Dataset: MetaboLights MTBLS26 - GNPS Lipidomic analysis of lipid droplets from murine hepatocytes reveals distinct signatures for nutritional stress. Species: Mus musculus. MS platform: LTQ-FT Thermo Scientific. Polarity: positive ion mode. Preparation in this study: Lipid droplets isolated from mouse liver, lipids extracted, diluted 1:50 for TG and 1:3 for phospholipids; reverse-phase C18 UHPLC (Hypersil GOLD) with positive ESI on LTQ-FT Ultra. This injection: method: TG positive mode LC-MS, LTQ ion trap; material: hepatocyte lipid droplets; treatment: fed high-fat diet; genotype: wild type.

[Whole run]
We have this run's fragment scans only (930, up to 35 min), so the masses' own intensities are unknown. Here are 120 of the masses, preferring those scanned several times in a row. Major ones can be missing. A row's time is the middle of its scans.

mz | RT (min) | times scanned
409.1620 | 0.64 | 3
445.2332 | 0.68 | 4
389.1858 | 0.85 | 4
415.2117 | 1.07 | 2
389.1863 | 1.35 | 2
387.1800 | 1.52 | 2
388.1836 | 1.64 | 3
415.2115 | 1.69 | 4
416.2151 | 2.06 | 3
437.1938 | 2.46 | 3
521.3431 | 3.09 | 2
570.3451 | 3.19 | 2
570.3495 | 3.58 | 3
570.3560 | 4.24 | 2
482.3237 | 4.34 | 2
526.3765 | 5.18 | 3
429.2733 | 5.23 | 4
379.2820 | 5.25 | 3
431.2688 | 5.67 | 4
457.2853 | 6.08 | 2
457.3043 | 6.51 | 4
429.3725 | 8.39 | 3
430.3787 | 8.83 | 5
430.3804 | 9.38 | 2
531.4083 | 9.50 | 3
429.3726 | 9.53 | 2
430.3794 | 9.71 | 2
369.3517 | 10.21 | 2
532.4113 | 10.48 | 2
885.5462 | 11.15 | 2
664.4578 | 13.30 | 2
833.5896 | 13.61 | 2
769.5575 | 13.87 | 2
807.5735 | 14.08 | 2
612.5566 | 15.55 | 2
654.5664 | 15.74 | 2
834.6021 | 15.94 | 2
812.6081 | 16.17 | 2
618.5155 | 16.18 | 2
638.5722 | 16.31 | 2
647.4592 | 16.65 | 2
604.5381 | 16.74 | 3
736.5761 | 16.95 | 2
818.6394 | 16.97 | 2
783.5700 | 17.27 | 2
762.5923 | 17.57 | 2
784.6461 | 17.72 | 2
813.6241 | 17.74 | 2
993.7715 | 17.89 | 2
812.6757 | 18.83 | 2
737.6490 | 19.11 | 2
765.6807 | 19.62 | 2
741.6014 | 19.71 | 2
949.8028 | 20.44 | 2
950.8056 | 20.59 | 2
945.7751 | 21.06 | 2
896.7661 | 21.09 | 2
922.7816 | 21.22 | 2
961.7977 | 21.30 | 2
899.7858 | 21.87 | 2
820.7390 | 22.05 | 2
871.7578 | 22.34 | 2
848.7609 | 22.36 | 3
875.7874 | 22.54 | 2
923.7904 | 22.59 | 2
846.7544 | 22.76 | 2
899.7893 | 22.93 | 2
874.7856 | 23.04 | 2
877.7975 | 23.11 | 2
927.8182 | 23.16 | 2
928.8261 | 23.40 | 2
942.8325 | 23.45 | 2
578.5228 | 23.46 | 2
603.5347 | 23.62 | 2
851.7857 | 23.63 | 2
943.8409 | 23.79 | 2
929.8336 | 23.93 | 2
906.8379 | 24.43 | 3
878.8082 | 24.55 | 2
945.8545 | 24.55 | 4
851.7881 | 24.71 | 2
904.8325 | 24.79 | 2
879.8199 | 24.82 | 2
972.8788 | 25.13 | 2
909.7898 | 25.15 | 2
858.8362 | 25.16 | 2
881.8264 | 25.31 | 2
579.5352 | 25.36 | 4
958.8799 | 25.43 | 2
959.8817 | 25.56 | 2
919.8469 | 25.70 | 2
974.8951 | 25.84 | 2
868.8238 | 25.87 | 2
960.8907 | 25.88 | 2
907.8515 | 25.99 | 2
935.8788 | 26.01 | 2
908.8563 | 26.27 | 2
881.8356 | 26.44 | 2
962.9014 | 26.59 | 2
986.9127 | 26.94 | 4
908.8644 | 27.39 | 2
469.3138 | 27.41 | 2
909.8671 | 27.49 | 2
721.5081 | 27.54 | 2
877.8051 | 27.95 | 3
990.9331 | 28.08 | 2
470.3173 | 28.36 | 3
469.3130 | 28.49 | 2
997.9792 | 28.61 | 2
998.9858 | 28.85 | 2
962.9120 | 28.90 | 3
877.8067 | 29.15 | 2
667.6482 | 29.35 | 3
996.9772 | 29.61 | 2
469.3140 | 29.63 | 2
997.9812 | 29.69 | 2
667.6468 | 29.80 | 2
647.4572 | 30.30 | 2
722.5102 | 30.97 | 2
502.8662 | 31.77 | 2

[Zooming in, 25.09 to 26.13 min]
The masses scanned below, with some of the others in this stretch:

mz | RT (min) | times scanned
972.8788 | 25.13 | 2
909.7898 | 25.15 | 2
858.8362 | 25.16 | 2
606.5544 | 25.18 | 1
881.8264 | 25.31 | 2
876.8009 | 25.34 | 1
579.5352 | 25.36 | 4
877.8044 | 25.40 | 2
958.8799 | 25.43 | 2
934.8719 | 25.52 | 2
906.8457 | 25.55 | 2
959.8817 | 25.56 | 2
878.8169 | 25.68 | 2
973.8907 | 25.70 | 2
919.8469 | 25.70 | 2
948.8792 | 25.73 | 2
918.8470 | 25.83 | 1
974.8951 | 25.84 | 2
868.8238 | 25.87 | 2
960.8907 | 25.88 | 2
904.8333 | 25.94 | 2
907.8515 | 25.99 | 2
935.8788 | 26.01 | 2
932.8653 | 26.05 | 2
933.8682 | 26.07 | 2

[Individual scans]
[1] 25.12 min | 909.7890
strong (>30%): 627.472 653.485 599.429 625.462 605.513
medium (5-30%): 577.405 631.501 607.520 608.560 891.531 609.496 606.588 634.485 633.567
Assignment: Tentative composition C59H105O6+. Another ion of the same compound would help confirm this. Much of the strong signal is not assigned to this ion.

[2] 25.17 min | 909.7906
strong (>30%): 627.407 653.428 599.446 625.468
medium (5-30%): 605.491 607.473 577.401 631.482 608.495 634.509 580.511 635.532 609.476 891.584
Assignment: Tentative composition C59H105O6+. Another ion of the same compound would help confirm this. Much of the strong signal is not assigned to this ion.

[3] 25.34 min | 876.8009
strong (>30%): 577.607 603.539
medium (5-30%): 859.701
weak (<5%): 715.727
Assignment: Tentative composition C55H106NO6+.

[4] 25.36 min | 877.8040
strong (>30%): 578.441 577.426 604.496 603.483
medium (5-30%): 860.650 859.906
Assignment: Tentative composition C55H106NO6+. What was isolated is the M+1 isotope of that ion.

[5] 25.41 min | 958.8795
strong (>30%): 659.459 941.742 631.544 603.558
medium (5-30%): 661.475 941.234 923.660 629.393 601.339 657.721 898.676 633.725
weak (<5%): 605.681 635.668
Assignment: Tentative composition C61H116NO6+. Much of the strong signal is not assigned to this ion.

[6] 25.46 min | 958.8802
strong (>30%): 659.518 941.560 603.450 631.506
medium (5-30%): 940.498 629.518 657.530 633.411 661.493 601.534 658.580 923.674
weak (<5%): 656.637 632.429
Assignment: Tentative composition C61H116NO6+. Much of the strong signal is not assigned to this ion.

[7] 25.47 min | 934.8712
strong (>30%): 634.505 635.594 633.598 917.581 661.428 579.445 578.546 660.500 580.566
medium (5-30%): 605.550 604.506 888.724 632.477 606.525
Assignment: Tentative composition C59H116NO6+. Much of the strong signal is not assigned to this ion.

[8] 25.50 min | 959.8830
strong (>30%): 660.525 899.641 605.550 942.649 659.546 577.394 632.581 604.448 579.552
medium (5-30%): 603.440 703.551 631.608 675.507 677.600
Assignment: Tentative composition C61H116NO6+. What was isolated is the M+1 isotope of that ion.

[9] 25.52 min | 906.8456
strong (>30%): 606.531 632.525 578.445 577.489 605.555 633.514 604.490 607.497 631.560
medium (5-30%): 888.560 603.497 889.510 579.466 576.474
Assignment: Tentative composition C57H112NO6+. Much of the strong signal is not assigned to this ion.

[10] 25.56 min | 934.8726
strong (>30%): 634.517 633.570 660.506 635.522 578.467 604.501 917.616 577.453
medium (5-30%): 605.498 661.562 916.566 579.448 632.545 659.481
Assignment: Tentative composition C59H116NO6+. This scan alone may not settle the call. Much of the strong signal is not assigned to this ion.

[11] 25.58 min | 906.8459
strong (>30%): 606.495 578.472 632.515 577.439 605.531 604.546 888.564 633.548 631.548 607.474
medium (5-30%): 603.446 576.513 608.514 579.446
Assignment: Tentative composition C57H112NO6+. Much of the strong signal is not assigned to this ion.

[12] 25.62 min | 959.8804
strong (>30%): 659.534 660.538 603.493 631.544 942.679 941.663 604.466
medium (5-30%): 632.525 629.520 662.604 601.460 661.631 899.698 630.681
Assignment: Tentative composition C61H116NO6+. What was isolated is the M+1 isotope of that ion.

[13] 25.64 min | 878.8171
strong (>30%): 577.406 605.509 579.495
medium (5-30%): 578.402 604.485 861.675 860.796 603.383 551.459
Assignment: Tentative composition C55H108NO6+. Much of the strong signal is not assigned to this ion.

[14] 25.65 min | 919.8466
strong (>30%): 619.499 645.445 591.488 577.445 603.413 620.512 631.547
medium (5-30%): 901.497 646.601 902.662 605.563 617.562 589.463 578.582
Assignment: Tentative composition C57H111N2O6+. Another ion of the same compound would help confirm this. Much of the strong signal is not assigned to this ion.

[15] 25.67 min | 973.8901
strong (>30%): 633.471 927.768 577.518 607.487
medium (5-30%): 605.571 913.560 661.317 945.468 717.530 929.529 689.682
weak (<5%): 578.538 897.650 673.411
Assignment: Tentative composition C61H117N2O6+. Another ion of the same compound would help confirm this. Much of the strong signal is not assigned to this ion.

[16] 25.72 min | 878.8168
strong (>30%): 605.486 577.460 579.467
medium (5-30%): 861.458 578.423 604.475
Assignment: Ion formula C55H108NO6+; adduct and structure open. This scan alone may not settle the call. Much of the strong signal is not assigned to this ion.

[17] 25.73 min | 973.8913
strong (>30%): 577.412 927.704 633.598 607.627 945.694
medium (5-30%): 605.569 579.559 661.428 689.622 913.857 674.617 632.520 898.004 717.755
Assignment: Tentative composition C61H117N2O6+. Another ion of the same compound would help confirm this. Much of the strong signal is not assigned to this ion.

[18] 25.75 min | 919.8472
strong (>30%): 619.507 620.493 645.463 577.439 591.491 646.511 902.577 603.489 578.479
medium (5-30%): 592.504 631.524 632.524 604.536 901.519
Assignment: Tentative composition C57H111N2O6+. Another ion of the same compound would help confirm this. Much of the strong signal is not assigned to this ion.

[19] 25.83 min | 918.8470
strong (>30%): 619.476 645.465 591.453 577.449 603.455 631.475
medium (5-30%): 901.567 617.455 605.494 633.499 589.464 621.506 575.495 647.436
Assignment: Tentative composition C58H112NO6+. Much of the strong signal is not assigned to this ion.

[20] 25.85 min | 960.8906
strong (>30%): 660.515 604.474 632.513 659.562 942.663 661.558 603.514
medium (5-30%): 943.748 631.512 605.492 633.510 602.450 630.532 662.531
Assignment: Tentative composition C61H118NO6+. This scan alone may not settle the call. Much of the strong signal is not assigned to this ion.

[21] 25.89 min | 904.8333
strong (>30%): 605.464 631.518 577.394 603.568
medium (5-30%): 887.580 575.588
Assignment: Tentative composition C57H110NO6+. Much of the strong signal is not assigned to this ion.

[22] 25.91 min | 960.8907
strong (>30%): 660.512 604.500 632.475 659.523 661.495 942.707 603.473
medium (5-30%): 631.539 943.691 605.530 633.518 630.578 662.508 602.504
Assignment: Tentative composition C61H118NO6+. This scan alone may not settle the call. Much of the strong signal is not assigned to this ion.

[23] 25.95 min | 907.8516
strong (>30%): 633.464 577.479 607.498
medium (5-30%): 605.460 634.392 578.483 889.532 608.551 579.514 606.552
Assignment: Tentative composition C57H112NO6+. What was isolated is the M+1 isotope of that ion.

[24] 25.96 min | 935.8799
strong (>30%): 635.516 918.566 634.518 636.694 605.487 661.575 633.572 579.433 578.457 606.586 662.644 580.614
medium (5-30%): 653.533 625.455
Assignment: Tentative composition C58H115N2O6+. Another ion of the same compound would help confirm this. Much of the strong signal is not assigned to this ion.

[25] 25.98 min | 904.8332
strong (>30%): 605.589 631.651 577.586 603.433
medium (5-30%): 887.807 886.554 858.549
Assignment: C57H110NO6+; most likely C57H106O6 as [M+NH4]+. No structure assigned.

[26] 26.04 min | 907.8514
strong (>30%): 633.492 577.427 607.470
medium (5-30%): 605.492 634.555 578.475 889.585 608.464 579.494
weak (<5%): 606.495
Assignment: Tentative composition C57H112NO6+. What was isolated is the M+1 isotope of that ion.

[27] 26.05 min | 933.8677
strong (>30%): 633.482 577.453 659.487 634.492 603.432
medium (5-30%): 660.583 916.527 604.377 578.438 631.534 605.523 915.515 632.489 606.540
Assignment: Tentative composition C59H114NO6+. What was isolated is the M+1 isotope of that ion.

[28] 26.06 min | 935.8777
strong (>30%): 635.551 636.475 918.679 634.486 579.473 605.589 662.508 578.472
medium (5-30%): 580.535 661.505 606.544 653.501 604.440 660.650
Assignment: Tentative composition C58H115N2O6+. Another ion of the same compound would help confirm this. Much of the strong signal is not assigned to this ion.

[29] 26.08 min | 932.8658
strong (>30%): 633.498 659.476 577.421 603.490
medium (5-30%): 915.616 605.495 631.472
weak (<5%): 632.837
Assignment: Tentative composition C59H114NO6+. Much of the strong signal is not assigned to this ion.

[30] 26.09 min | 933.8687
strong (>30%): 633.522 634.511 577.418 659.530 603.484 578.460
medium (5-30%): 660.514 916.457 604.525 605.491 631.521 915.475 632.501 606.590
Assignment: Tentative composition C59H114NO6+. What was isolated is the M+1 isotope of that ion.

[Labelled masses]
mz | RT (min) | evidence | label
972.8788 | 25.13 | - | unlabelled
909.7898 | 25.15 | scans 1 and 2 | tentatively C59H105O6+ (the spectrum may be mixed)
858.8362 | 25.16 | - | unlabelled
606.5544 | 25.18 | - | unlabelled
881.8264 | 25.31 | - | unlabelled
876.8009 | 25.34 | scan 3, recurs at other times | tentatively C55H106NO6+ (perhaps background, or a peak's tail)
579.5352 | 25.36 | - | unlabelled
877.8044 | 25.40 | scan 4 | perhaps an isotope peak of C55H106NO6+
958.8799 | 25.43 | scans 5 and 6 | tentatively C61H116NO6+ (the spectrum may be mixed)
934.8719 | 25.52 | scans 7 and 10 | tentatively C59H116NO6+ (the spectrum may be mixed)
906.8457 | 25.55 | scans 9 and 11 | tentatively C57H112NO6+ (the spectrum may be mixed)
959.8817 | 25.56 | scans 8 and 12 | perhaps an isotope peak of C61H116NO6+
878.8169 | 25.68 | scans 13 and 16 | tentatively C55H108NO6+ (the spectrum may be mixed)
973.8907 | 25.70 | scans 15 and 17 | tentatively C61H117N2O6+ (the spectrum may be mixed)
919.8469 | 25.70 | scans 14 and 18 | tentatively C57H111N2O6+ (the spectrum may be mixed)
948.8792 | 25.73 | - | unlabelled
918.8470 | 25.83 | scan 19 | tentatively C58H112NO6+ (the spectrum may be mixed)
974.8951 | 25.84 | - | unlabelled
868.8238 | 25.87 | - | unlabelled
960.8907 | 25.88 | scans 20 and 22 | tentatively C61H118NO6+ (the spectrum may be mixed)
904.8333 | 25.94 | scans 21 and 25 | probably C57H106O6 [M+NH4]+
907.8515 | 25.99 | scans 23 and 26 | perhaps an isotope peak of C57H112NO6+
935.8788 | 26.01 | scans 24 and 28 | tentatively C58H115N2O6+ (the spectrum may be mixed)
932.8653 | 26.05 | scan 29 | tentatively C59H114NO6+ (the spectrum may be mixed)
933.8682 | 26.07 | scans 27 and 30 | perhaps an isotope peak of C59H114NO6+